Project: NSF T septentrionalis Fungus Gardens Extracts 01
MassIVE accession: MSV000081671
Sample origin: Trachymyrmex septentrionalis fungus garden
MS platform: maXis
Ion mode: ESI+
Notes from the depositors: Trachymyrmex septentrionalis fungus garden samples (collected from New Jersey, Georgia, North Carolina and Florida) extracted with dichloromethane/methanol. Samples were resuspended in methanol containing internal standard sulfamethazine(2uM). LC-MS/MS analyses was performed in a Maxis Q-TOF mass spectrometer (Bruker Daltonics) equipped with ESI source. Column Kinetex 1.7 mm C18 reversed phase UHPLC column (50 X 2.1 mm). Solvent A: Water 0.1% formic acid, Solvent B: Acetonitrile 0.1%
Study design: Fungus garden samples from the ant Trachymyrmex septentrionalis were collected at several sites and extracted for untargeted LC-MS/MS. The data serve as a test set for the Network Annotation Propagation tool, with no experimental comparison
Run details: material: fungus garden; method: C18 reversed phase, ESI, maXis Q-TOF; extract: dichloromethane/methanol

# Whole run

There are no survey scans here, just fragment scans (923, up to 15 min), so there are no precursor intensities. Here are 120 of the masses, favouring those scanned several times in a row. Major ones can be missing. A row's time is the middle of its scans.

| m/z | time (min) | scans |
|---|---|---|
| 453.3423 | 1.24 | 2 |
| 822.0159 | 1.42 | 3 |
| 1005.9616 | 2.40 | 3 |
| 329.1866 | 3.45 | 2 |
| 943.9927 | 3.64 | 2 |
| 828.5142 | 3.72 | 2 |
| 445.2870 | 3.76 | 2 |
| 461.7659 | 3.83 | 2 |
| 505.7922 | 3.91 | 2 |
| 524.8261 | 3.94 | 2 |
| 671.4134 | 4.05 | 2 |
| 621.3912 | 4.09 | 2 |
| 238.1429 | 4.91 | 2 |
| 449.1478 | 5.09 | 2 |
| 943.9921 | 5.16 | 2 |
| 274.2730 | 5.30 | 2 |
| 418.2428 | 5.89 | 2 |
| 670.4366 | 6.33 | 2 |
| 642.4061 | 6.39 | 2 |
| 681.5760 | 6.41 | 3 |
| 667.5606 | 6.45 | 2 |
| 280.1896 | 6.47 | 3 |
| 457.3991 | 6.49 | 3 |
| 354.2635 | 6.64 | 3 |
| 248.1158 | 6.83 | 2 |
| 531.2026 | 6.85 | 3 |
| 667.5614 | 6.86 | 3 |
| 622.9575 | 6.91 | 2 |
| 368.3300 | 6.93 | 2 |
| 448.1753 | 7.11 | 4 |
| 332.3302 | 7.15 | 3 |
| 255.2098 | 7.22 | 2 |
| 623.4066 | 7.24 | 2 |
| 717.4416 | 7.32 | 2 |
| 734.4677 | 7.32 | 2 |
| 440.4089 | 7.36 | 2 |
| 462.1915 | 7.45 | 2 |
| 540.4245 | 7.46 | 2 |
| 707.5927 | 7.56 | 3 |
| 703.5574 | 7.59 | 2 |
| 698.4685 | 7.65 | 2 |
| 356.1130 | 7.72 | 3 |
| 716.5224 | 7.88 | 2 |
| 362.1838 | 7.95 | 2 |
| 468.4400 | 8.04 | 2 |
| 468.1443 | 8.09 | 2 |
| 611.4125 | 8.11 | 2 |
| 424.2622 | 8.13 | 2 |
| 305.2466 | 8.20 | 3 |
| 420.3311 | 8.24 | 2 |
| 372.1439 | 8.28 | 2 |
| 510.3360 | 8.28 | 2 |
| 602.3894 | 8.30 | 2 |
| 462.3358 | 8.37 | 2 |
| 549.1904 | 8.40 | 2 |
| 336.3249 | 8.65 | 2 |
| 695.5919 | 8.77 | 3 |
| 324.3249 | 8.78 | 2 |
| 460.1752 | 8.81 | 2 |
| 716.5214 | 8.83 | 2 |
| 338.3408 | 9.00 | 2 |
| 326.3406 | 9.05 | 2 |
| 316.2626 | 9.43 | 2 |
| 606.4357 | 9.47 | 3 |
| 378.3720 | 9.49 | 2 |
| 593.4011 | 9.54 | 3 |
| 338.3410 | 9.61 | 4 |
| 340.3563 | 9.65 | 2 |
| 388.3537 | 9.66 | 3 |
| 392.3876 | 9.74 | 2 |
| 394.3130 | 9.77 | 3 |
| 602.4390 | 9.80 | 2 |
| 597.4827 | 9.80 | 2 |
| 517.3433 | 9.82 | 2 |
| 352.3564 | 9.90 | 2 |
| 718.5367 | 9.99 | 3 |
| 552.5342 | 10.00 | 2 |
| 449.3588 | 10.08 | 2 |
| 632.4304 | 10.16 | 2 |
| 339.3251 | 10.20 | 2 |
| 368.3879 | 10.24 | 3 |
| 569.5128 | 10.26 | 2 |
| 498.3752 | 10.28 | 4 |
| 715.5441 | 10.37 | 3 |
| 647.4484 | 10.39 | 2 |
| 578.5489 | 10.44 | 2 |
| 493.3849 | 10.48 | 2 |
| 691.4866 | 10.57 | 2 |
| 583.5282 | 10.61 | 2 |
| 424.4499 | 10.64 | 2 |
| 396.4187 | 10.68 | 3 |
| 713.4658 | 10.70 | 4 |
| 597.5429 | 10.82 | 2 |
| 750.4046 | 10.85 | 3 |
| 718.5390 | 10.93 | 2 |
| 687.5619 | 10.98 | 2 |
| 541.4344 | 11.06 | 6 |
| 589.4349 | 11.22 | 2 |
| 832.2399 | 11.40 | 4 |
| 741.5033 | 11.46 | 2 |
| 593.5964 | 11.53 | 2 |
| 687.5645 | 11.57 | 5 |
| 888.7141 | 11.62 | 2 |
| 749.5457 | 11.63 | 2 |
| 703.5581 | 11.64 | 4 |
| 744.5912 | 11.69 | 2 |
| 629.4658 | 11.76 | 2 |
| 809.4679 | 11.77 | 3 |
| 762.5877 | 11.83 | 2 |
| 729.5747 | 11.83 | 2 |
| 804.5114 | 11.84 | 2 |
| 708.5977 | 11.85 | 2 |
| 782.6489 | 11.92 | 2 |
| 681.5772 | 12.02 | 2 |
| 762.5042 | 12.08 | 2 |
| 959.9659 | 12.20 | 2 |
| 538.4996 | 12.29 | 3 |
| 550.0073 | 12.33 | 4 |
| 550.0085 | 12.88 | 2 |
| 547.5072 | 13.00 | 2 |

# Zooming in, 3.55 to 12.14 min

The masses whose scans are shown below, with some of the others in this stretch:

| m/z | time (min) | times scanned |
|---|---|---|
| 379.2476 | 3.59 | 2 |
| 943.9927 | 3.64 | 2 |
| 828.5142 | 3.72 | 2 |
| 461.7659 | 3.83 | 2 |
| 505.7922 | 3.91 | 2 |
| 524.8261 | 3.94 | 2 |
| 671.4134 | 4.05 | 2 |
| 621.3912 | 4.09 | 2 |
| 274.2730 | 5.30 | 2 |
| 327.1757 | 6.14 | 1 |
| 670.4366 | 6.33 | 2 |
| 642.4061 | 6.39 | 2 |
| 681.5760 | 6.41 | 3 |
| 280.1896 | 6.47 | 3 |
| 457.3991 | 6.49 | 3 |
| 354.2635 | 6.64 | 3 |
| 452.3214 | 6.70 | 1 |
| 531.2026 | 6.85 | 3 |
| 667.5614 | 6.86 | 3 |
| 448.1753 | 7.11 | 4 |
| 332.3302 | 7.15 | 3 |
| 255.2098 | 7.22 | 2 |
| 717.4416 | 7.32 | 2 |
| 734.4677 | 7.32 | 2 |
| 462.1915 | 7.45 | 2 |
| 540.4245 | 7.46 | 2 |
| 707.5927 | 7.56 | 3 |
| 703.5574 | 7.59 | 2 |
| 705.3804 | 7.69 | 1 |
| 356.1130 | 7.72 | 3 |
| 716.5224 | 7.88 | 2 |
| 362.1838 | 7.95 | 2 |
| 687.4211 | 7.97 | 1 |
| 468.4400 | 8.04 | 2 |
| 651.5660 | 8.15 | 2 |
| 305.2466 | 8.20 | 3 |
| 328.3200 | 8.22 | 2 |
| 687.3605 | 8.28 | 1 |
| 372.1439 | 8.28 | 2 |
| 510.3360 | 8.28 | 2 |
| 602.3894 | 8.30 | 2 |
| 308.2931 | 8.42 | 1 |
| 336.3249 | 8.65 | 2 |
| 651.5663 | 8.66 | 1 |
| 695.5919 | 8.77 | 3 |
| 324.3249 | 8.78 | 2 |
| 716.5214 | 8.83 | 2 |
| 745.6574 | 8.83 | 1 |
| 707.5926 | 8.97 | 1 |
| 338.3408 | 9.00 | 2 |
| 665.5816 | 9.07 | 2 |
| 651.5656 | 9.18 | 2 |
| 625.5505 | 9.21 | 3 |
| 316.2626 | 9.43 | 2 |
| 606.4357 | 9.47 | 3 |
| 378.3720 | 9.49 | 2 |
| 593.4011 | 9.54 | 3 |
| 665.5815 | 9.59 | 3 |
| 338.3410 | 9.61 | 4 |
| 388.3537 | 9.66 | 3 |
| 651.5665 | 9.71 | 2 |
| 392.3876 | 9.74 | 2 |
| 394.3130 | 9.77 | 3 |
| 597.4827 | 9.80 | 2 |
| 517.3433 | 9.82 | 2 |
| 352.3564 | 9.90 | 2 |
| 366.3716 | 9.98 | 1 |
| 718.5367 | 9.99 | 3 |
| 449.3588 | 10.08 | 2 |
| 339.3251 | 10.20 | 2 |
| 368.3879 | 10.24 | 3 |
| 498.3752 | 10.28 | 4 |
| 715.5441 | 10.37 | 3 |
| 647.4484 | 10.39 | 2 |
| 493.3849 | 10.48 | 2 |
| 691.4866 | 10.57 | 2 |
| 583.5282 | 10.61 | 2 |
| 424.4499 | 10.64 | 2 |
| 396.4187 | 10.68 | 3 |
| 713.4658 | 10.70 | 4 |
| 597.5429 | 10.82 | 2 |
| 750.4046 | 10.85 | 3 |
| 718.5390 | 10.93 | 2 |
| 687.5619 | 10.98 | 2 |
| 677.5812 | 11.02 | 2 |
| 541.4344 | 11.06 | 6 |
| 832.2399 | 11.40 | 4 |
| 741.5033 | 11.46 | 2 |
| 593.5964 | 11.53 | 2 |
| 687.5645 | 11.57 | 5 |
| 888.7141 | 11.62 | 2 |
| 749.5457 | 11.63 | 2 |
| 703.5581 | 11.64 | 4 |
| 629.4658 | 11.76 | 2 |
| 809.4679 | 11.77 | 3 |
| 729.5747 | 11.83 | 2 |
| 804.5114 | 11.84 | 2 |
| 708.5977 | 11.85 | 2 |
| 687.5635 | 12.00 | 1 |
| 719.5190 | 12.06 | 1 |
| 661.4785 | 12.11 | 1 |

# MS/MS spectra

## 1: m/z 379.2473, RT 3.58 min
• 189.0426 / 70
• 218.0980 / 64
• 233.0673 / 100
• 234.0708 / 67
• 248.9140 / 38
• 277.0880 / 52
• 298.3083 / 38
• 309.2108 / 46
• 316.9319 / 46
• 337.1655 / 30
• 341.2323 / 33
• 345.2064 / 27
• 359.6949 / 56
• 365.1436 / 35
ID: Ion formula probably C22H35O5+. Much of the strong signal is not assigned to this ion.

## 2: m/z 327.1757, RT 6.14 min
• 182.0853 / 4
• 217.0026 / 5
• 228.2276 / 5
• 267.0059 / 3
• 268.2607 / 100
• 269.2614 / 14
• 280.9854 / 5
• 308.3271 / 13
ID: Ion formula probably C24H23O+. Possibly formed in the source. Much of the strong signal is not assigned to this ion.

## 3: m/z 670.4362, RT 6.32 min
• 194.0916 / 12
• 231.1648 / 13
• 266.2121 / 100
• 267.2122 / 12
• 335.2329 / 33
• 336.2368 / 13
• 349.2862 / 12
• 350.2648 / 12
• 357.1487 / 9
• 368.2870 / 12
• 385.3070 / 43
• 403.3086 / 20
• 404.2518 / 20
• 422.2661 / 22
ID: Ion formula probably C33H60N5O9+. A better scan would help confirm this. Estimated probability 0.70.
Structure candidates for C33H59N5O9 [M+H]+, most likely first: 0.24 Stephensiolide I, CCCCCCCCCCCC(=O)NC1C(=O)NC(CO)C(=O)NC(CO)C(=O)NC(C(C)C)C(=O)NC(C(C)CC)C(=O)OC1C | 0.76 something else
Peak assignments: 403.3086 C25H41NO3+• | 385.3070 C21H41N2O4+ | 368.2870 C15H38N5O5+ | 357.1487 C24H21O3+ | 350.2648 C16H36N3O5+ | 349.2862 C21H37N2O2+ | 335.2329 C19H31N2O3+ | 266.2121 C16H28NO2+ | 194.0916 C9H12N3O2+

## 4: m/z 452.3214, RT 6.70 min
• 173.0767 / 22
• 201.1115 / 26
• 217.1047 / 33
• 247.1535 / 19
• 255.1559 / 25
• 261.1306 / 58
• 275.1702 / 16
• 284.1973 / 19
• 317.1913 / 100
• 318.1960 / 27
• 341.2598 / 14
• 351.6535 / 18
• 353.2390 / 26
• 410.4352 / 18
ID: Ion formula probably C22H46NO8+. Much of the strong signal is not assigned to this ion.

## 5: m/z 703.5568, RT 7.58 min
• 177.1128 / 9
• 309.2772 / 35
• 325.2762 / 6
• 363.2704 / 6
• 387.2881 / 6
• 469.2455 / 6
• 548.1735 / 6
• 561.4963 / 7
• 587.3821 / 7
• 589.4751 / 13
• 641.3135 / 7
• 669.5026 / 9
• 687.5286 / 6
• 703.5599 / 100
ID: Ion formula probably C40H76N2NaO6+. This ion alone may not settle the call.

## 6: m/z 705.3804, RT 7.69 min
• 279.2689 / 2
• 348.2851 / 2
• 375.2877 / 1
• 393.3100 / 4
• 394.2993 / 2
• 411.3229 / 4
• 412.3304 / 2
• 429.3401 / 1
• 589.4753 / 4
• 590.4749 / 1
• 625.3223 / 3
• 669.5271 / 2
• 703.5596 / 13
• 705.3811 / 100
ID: Ion formula probably C36H58NaO12+.

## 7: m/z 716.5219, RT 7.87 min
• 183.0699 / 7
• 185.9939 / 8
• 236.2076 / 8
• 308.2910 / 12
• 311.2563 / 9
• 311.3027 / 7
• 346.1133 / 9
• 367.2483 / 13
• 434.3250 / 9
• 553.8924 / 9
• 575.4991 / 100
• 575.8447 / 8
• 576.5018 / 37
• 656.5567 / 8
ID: Fragments are those of a phosphatidylethanolamine. Mass fits PE 34:2, C39H74NO8P, as [M+H]+.
Peak assignments: 434.3250 C26H44NO4+ | 367.2483 C21H35O5+ | 311.2563 C19H35O3+

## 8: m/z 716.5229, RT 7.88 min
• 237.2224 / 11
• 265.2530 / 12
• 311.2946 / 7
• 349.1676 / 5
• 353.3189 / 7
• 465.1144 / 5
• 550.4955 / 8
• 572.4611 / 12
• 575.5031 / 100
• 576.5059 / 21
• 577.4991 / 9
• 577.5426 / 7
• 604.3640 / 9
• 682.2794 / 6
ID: [M+H]+ of PE 34:2, C39H74NO8P (rule-based lipid annotation). Only the total of carbons and double bonds is known.
Peak assignments: 575.5031 C37H67O4+ | 353.3189 C26H41+ | 311.2946 C20H39O2+ | 265.2530 C18H33O+

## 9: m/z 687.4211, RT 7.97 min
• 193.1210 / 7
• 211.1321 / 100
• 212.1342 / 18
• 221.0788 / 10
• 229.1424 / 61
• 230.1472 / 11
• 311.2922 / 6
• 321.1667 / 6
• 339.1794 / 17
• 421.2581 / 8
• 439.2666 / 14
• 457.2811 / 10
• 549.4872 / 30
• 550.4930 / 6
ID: Ion formula probably C36H61O12+. The selected precursor is its M+2 isotope peak. Estimated probability 0.68.

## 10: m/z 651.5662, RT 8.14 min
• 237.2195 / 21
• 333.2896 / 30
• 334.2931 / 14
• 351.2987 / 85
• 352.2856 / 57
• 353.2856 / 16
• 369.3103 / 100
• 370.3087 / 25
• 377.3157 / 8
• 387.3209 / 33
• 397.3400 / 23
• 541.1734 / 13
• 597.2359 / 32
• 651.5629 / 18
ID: Ion C39H75N2O5+, likely [M+H]+ of C39H74N2O5; structure open. Estimated probability 0.96.
Structure candidates for C39H74N2O5 [M+H]+, most likely first: 0.08 CCCCCCCCC=CCCCCCCCC(=O)OC(CCCCCCCCCCCCC)CC(=O)NC(CCCN)C(=O)O (in silico) | 0.07 CCCCCCCCC=CCCCCCCCC(=O)OC(CCCCCCCC)CCCCCCC(=O)NC(CCCN)C(=O)O | 0.85 something else
Peak assignments: 651.5629 C39H75N2O5+ precursor | 387.3209 C21H43N2O4+ | 377.3157 C23H41N2O2+ | 369.3103 C21H41N2O3+ | 352.2856 C21H38NO3+ | 351.2987 C21H39N2O2+ | 333.2896 C21H37N2O+

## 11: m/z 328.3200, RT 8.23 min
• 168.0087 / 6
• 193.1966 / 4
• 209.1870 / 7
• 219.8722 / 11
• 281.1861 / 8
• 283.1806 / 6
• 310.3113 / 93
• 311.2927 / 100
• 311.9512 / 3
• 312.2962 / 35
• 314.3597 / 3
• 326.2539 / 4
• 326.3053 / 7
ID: [M+H]+ of C20H41NO2; a weak lead is NAE 18:0, CCCCCCCCCCCCCCCCCC(=O)NCCO or something close to it. A better scan would help confirm this. Estimated probability 0.61.
Structure candidates for C20H41NO2 [M+H]+, most likely first: 0.21 NAE 18:0, CCCCCCCCCCCCCCCCCC(=O)NCCO | 0.79 something else
Peak assignments: 311.2927 C20H39O2+ (loss of NH3) | 310.3113 C20H40NO+ (loss of H2O)

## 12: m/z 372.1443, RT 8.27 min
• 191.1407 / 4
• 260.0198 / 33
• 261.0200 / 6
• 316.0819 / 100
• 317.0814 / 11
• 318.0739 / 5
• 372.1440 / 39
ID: Ion C21H26NOS2+, likely [M+H]+ of C21H25NOS2; structure open. Estimated probability 0.93. Likely class: Benzothiazoles.
Structure candidates for C21H25NOS2 [M+H]+, most likely first: 0.19 CC(C)(C)c1cc(Sc2nc3ccccc3s2)cc(C(C)(C)C)c1O (in silico) | 0.04 CC(C)(C)c1cc(Sc2nc3ccccc3s2)c(O)c(C(C)(C)C)c1 (in silico) | 0.77 something else
Peak assignments: 372.1440 C21H26NOS2+ precursor | 316.0819 C17H18NOS2+ (loss of C4H8) | 260.0198 C13H10NOS2+

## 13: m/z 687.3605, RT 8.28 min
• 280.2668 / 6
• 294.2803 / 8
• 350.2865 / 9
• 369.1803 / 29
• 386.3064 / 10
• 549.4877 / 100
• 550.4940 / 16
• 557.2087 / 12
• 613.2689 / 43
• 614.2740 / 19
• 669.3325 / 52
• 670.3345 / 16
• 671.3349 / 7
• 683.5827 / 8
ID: Ion formula probably C34H58NO9P2+. The selected precursor is its M+1 isotope peak.

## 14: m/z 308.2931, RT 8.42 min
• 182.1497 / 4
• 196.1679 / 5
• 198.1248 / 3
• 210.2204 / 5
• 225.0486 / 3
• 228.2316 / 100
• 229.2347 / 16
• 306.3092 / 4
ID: Ion formula probably C20H38NO+. A better scan would help confirm this. Estimated probability 0.76.
Peak assignments: 228.2316 C14H30NO+ (loss of C6H8) | 210.2204 C14H28N+ (loss of C6H10O)

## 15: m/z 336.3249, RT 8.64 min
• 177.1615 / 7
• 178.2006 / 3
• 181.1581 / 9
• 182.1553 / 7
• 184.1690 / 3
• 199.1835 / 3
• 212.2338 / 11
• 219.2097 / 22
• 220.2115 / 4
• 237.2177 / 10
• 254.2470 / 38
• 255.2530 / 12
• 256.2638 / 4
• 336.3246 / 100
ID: Ion formula C22H42NO+; adduct and structure open. Estimated probability 0.92.
Peak assignments: 336.3246 C22H42NO+ precursor | 256.2638 C16H34NO+ (loss of C6H8) | 254.2470 C16H32NO+ (loss of C6H10) | 219.2097 C16H27+ | 184.1690 C11H22NO+ | 181.1581 C12H21O+

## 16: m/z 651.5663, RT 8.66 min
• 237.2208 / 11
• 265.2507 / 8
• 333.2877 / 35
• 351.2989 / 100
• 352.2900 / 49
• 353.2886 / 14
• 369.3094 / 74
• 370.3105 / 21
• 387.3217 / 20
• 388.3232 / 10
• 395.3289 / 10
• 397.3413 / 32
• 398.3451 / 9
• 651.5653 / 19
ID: Ion C39H75N2O5+, likely [M+H]+ of C39H74N2O5; structure open. Estimated probability 0.97. Likely class: Carboxylic acids and derivatives.
Structure candidates for C39H74N2O5 [M+H]+, most likely first: 0.08 CCCCCCCCC=CCCCCCCCC(=O)OC(CCCCCCCCCCCCC)CC(=O)NC(CCCN)C(=O)O (in silico) | 0.07 CCCCCCCCC=CCCCCCCCC(=O)OC(CCCCCCCC)CCCCCCC(=O)NC(CCCN)C(=O)O | 0.85 something else
Peak assignments: 651.5653 C39H75N2O5+ precursor | 397.3413 C23H45N2O3+ | 387.3217 C21H43N2O4+ | 369.3094 C21H41N2O3+ | 351.2989 C21H39N2O2+ | 237.2208 C16H29O+

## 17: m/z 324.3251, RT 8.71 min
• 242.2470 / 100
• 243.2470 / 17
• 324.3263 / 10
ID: Ion C21H42NO+, likely [M+H]+ of C21H41NO; structure open. Estimated probability 0.96.
Structure candidates for C21H41NO [M+H]+, most likely first: 0.10 CCCCCCCCCCCCCCC(=O)NC1CCCCC1 (in silico) | 0.90 something else
Peak assignments: 324.3263 C21H42NO+ precursor | 242.2470 C15H32NO+ (loss of C6H10)

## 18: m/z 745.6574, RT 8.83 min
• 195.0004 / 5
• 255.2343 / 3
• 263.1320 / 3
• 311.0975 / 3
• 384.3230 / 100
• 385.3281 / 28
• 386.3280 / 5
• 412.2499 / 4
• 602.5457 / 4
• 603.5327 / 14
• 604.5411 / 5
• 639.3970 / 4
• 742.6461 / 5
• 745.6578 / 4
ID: Ion C48H86N2NaO2+, likely [2M+Na]+ of C24H43NO; structure open. This ion alone may not settle the call. Estimated probability 0.76.
Peak assignments: 745.6578 C48H86N2NaO2+ precursor | 604.5411 C40H71NNaO+ | 603.5327 C40H70NNaO+• | 384.3230 C24H43NNaO+

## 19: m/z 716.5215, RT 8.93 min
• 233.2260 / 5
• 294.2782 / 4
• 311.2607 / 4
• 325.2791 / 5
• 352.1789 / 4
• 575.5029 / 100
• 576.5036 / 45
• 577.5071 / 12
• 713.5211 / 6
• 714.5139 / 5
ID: Level 3: PE 34:2 | C39H74NO8P | [M+H]+. Sum composition; the individual chains are not resolved.
Peak assignments: 575.5029 C37H67O4+ | 294.2782 C19H36NO+ | 233.2260 C17H29+

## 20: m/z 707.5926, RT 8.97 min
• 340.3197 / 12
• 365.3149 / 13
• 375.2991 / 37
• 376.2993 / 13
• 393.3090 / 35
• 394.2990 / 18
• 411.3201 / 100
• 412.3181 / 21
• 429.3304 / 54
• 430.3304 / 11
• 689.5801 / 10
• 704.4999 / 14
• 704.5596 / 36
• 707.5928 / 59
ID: Losses from the precursor: H2O to 689.5801. Formula candidates: C42H79N2O6+ 0.48. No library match.

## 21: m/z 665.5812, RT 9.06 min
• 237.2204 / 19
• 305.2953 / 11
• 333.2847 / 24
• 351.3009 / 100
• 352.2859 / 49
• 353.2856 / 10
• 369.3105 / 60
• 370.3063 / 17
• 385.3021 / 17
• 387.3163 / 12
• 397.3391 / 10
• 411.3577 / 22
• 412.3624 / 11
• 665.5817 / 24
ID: Ion C40H77N2O5+, likely [M+H]+ of C40H76N2O5; structure open. Estimated probability 0.93. Likely class: Carboxylic acids and derivatives.
Structure candidates for C40H76N2O5 [M+H]+, most likely first: 0.21 CCCCCCCCCCCCCC(CC(=O)NC(CCCN)C(=O)O)OC(=O)CCCCCCCCCC1CC1CCCCCC | 0.18 CCCCCCCCCC=CCCCCCCCC(=O)OC(CCCCCCCC)CCCCCCC(=O)NC(CCCN)C(=O)O | 0.61 something else
Peak assignments: 665.5817 C40H77N2O5+ precursor | 411.3577 C24H47N2O3+ | 369.3105 C21H41N2O3+ | 352.2859 C21H38NO3+ | 351.3009 C21H39N2O2+ | 305.2953 C20H37N2+ | 237.2204 C16H29O+

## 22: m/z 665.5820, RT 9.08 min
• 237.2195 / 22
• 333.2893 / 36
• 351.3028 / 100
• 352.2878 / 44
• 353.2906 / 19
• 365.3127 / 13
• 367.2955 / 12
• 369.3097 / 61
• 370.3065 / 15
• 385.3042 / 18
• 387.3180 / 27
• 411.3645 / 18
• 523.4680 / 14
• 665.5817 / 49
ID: Ion C40H77N2O5+, likely [M+H]+ of C40H76N2O5; structure open. Estimated probability 0.92.
Structure candidates for C40H76N2O5 [M+H]+, most likely first: 0.21 CCCCCCCCCCCCCC(CC(=O)NC(CCCN)C(=O)O)OC(=O)CCCCCCCCCC1CC1CCCCCC | 0.18 CCCCCCCCCC=CCCCCCCCC(=O)OC(CCCCCCCC)CCCCCCC(=O)NC(CCCN)C(=O)O | 0.61 something else
Peak assignments: 665.5817 C40H77N2O5+ precursor | 385.3042 C21H41N2O4+ | 369.3097 C21H41N2O3+ | 367.2955 C21H39N2O3+ | 352.2878 C24H36N2+• | 351.3028 C26H39+ | 333.2893 C21H37N2O+

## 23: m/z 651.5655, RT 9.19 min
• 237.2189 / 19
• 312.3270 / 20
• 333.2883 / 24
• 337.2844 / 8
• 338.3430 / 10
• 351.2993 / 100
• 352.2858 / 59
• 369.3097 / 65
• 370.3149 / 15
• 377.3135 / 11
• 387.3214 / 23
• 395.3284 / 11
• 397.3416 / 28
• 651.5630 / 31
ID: Ion C39H75N2O5+, likely [M+H]+ of C39H74N2O5; structure open. Estimated probability 0.96. Likely class: Carboxylic acids and derivatives.
Structure candidates for C39H74N2O5 [M+H]+, most likely first: 0.08 CCCCCCCCC=CCCCCCCCC(=O)OC(CCCCCCCCCCCCC)CC(=O)NC(CCCN)C(=O)O (in silico) | 0.07 CCCCCCCCC=CCCCCCCCC(=O)OC(CCCCCCCC)CCCCCCC(=O)NC(CCCN)C(=O)O | 0.85 something else
Peak assignments: 651.5630 C39H75N2O5+ precursor | 397.3416 C23H45N2O3+ | 387.3214 C21H43N2O4+ | 369.3097 C21H41N2O3+ | 352.2858 C21H38NO3+ | 351.2993 C21H39N2O2+ | 338.3430 C22H44NO+ | 337.2844 C20H37N2O2+ | 333.2883 C21H37N2O+ | 312.3270 C20H42NO+

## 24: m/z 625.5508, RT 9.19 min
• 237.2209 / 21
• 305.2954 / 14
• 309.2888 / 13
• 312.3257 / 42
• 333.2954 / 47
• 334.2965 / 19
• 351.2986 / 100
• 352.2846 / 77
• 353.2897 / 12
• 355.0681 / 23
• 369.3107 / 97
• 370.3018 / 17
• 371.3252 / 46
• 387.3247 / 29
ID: Ion C37H73N2O5+, likely [M+H]+ of C37H72N2O5; structure open. Estimated probability 0.94.
Structure candidates for C37H72N2O5 [M+H]+, most likely first: 0.14 CCCCCCCCCCCCCCCC(=O)OC(CCCCCCCCCCCCC)CC(=O)NC(CCCN)C(=O)O | 0.04 CCCCCCCCCCCCCCCC(=O)OC(CCCCCCCC)CCCCCCC(=O)NC(CCCN)C(=O)O | 0.82 something else
Peak assignments: 371.3252 C21H43N2O3+ | 369.3107 C21H41N2O3+ | 352.2846 C21H38NO3+ | 351.2986 C21H39N2O2+ | 312.3257 C20H42NO+ | 309.2888 C19H37N2O+ | 305.2954 C20H37N2+ | 237.2209 C16H29O+

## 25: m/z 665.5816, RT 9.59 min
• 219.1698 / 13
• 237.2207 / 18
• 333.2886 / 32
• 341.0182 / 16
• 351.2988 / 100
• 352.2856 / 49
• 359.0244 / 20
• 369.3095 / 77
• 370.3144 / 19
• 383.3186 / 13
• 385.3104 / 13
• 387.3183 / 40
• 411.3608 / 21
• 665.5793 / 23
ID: Ion C40H77N2O5+, likely [M+H]+ of C40H76N2O5; structure open. Estimated probability 0.91.
Structure candidates for C40H76N2O5 [M+H]+, most likely first: 0.21 CCCCCCCCCCCCCC(CC(=O)NC(CCCN)C(=O)O)OC(=O)CCCCCCCCCC1CC1CCCCCC | 0.18 CCCCCCCCCC=CCCCCCCCC(=O)OC(CCCCCCCC)CCCCCCC(=O)NC(CCCN)C(=O)O | 0.61 something else
Peak assignments: 665.5793 C40H77N2O5+ precursor | 369.3095 C21H41N2O3+ | 352.2856 C21H38NO3+ | 351.2988 C21H39N2O2+ | 333.2886 C21H37N2O+ | 237.2207 C16H29O+ | 219.1698 C10H23N2O3+

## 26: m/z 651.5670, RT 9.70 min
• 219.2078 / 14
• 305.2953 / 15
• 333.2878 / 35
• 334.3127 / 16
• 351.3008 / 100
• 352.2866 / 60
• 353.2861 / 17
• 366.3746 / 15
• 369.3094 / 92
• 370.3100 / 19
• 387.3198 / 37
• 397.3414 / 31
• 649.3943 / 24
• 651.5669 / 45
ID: Ion C39H75N2O5+, likely [M+H]+ of C39H74N2O5; structure open. Estimated probability 0.93.
Structure candidates for C39H74N2O5 [M+H]+, most likely first: 0.08 CCCCCCCCC=CCCCCCCCC(=O)OC(CCCCCCCCCCCCC)CC(=O)NC(CCCN)C(=O)O (in silico) | 0.07 CCCCCCCCC=CCCCCCCCC(=O)OC(CCCCCCCC)CCCCCCC(=O)NC(CCCN)C(=O)O | 0.85 something else
Peak assignments: 651.5669 C39H75N2O5+ precursor | 397.3414 C23H45N2O3+ | 387.3198 C21H43N2O4+ | 369.3094 C21H41N2O3+ | 352.2866 C24H36N2+• | 351.3008 C21H39N2O2+ | 305.2953 C20H37N2+

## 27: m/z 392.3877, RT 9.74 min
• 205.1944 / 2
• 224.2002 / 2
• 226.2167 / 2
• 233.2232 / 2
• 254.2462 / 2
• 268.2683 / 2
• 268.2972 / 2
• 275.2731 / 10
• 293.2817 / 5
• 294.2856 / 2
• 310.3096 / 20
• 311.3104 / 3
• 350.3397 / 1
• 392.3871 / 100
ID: Ion C26H50NO+, likely [M+H]+ of C26H49NO; structure open. Estimated probability 0.93.
Peak assignments: 392.3871 C26H50NO+ precursor | 350.3397 C23H44NO+ (loss of C3H6) | 310.3096 C20H40NO+ (loss of C6H10) | 275.2731 C20H35+ | 226.2167 C14H28NO+ | 224.2002 C14H26NO+ | 205.1944 C15H25+

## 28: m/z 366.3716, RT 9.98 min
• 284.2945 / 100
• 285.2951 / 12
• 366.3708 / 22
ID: [M+H]+ of C24H47NO; a weak lead is N-cyclohexyloctadecanamide, CCCCCCCCCCCCCCCCCC(=O)NC1CCCCC1 or something close to it. Estimated probability 0.66.
Peak assignments: 366.3708 C24H48NO+ precursor | 284.2945 C18H38NO+ (loss of C6H10)

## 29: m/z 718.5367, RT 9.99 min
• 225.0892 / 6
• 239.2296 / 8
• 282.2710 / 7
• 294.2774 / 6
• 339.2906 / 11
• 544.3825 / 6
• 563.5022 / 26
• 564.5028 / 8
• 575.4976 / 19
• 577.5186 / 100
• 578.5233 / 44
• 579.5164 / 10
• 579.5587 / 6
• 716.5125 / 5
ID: Lipid: PE 34:1 (C39H76NO8P, [M+H]+). Sum composition; the individual chains are not resolved.
Peak assignments: 577.5186 C37H69O4+ | 563.5022 C36H67O4+ | 339.2906 C21H39O3+ | 294.2774 C19H36NO+ | 225.0892 C8H18O5P+

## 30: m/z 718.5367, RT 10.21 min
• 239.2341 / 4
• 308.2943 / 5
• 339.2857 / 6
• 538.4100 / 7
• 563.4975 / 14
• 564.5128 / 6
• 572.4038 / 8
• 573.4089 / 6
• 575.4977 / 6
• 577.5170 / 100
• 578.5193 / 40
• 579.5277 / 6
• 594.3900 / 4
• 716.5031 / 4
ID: PE 34:1, C39H76NO8P, [M+H]+; phosphatidylethanolamine by its class-specific fragments.
Peak assignments: 577.5170 C37H69O4+ | 564.5128 C32H71NO4P+ | 308.2943 C20H38NO+

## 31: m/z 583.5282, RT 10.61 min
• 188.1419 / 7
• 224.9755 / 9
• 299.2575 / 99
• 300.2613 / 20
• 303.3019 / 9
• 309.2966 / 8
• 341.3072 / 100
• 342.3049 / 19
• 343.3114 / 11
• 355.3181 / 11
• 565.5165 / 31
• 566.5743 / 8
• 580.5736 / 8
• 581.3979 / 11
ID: Ion formula C36H71O5+; adduct and structure open.

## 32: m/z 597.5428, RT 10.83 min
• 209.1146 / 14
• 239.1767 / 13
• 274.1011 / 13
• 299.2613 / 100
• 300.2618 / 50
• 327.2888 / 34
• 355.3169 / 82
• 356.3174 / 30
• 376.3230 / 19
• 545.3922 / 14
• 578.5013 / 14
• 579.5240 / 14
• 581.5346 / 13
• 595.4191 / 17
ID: Ion formula probably C37H73O5+. Much of the strong signal is not assigned to this ion.

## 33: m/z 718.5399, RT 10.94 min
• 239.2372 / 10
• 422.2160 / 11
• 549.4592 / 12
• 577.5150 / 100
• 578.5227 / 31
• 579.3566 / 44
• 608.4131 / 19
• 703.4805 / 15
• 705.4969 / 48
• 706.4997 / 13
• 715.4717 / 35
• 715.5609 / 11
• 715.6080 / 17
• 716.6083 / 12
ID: PE 34:1, C39H76NO8P, [M+H]+; phosphatidylethanolamine by its class-specific fragments. Sum composition; the individual chains are not resolved.
Peak assignments: 239.2372 C16H31O+

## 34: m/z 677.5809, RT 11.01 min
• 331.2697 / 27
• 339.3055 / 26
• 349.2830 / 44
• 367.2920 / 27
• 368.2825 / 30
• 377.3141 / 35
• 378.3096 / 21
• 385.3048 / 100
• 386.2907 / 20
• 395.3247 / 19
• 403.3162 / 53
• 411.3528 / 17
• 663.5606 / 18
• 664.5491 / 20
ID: Formula candidates: C41H77N2O5+ 0.11. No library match.

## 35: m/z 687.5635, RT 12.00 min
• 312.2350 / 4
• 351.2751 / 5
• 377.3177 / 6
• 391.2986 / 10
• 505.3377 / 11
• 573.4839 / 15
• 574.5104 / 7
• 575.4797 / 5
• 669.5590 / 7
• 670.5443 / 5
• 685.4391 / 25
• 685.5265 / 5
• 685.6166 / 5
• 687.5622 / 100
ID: Ion formula probably C40H76N2NaO5+. This ion alone may not settle the call.

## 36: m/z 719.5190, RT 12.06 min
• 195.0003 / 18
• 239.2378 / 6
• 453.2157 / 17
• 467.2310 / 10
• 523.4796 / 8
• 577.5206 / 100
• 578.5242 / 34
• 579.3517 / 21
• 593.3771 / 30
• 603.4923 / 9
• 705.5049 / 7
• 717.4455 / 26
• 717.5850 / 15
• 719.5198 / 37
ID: Formula candidates: C41H71N2O8+ 0.17. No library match.

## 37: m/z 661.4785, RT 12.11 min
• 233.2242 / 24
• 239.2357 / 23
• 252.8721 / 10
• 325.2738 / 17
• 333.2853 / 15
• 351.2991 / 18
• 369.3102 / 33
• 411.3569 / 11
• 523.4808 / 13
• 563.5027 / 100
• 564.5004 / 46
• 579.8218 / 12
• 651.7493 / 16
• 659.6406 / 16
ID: Ion formula C36H70O8P+; adduct and structure open. A better scan would help confirm this.

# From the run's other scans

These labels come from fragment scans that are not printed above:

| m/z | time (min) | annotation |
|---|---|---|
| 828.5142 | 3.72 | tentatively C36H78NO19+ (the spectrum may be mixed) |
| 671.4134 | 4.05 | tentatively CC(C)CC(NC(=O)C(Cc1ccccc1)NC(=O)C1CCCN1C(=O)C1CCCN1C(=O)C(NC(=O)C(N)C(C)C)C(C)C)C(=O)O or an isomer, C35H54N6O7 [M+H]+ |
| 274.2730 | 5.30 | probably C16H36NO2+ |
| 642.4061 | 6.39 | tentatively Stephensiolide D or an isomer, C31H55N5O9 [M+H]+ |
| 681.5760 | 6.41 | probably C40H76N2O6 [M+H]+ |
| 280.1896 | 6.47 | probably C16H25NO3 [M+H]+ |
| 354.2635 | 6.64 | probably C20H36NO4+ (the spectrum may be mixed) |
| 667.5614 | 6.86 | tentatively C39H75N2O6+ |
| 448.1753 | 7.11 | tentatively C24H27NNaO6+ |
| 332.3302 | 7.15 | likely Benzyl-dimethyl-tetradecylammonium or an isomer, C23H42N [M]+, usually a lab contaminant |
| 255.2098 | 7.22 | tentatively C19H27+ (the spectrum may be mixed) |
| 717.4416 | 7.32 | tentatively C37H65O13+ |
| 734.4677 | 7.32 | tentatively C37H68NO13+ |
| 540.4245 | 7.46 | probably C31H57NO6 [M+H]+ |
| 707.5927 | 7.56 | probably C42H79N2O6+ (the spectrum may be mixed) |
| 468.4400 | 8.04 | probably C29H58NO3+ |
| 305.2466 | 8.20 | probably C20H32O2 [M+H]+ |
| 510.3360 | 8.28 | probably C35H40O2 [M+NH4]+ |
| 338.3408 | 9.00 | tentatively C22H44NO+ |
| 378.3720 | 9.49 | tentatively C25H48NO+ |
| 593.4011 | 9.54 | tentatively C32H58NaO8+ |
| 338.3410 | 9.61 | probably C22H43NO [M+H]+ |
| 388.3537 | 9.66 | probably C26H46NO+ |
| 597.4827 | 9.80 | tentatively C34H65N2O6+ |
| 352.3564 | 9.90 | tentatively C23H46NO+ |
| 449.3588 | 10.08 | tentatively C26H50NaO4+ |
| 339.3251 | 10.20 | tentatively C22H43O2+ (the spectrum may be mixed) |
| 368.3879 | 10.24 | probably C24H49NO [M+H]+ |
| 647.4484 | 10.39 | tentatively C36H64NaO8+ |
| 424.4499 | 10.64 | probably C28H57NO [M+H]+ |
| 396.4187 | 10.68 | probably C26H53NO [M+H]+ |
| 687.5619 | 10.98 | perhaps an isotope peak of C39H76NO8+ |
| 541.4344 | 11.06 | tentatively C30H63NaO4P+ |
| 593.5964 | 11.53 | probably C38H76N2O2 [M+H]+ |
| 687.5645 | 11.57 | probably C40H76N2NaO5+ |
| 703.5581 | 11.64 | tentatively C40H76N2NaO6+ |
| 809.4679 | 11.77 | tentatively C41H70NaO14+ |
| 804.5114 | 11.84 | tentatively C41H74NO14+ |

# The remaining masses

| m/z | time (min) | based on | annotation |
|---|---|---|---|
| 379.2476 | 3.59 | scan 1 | tentatively C22H35O5+ (the spectrum may be mixed) |
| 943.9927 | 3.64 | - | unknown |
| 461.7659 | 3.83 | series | probably an ethoxylated polymer, one of a series 44.026 Da apart in neutral mass |
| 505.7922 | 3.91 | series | probably an ethoxylated polymer, one of a series 44.026 Da apart in neutral mass |
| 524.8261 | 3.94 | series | probably an ethoxylated polymer, one of a series 44.026 Da apart in neutral mass |
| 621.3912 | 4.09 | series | probably an ethoxylated polymer, one of a series 44.026 Da apart in neutral mass |
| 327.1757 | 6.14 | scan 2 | tentatively C24H23O+ (the spectrum may be mixed) |
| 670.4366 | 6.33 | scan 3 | tentatively C33H60N5O9+ |
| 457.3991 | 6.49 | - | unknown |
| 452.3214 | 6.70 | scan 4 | tentatively C22H46NO8+ (the spectrum may be mixed) |
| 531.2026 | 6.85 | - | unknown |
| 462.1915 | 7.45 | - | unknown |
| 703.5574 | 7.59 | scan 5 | tentatively C40H76N2NaO6+ |
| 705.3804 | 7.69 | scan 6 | tentatively C36H58NaO12+ |
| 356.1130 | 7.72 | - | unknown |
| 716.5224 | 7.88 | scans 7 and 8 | PE 34:2, C39H74NO8P [M+H]+ |
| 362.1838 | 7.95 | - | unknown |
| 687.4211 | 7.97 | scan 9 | perhaps an isotope peak of C36H61O12+ |
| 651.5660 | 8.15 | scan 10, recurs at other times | probably C39H74N2O5 [M+H]+ (perhaps background, or a peak's tail) |
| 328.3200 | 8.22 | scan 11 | tentatively NAE 18:0 or an isomer, C20H41NO2 [M+H]+ |
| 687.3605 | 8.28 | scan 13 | perhaps an isotope peak of C34H58NO9P2+ |
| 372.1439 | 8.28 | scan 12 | probably C21H25NOS2 [M+H]+ |
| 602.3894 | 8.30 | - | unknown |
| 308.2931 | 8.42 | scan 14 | tentatively C20H38NO+ |
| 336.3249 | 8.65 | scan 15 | C22H42NO+ |
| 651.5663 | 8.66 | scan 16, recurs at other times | probably C39H74N2O5 [M+H]+ (perhaps background, or a peak's tail) |
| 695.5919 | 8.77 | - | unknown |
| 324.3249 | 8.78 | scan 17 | probably C21H41NO [M+H]+ |
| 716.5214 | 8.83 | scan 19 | PE 34:2, C39H74NO8P [M+H]+ |
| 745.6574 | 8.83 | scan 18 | probably C24H43NO [2M+Na]+ |
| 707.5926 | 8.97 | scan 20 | unknown |
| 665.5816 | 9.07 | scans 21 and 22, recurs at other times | probably C40H76N2O5 [M+H]+ (perhaps background, or a peak's tail) |
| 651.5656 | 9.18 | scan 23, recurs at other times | probably C39H74N2O5 [M+H]+ (perhaps background, or a peak's tail) |
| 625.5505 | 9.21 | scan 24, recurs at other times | probably C37H72N2O5 [M+H]+ (perhaps background, or a peak's tail) |
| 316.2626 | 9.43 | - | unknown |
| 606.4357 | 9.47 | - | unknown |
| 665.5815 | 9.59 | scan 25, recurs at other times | probably C40H76N2O5 [M+H]+ (perhaps background, or a peak's tail) |
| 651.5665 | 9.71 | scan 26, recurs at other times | probably C39H74N2O5 [M+H]+ (perhaps background, or a peak's tail) |
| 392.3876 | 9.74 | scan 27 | probably C26H49NO [M+H]+ |
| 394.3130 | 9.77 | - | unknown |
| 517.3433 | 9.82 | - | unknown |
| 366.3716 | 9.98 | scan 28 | tentatively N-cyclohexyloctadecanamide or an isomer, C24H47NO [M+H]+, usually a lab contaminant |
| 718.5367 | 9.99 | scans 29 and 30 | PE 34:1, C39H76NO8P [M+H]+ |
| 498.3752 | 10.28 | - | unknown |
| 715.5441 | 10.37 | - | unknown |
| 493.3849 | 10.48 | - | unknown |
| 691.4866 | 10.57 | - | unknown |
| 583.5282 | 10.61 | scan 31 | probably C36H71O5+ |
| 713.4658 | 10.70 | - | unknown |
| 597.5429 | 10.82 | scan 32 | tentatively C37H73O5+ (the spectrum may be mixed) |
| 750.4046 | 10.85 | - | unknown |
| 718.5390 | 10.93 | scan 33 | PE 34:1, C39H76NO8P [M+H]+ |
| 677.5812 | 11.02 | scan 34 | unknown |
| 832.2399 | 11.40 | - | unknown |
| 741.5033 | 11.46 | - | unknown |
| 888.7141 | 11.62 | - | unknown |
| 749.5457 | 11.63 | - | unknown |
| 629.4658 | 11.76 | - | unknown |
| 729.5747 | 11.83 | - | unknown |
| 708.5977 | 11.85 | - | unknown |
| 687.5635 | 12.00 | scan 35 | tentatively C40H76N2NaO5+ |
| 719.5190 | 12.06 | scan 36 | unknown |
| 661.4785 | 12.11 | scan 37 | probably C36H70O8P+ |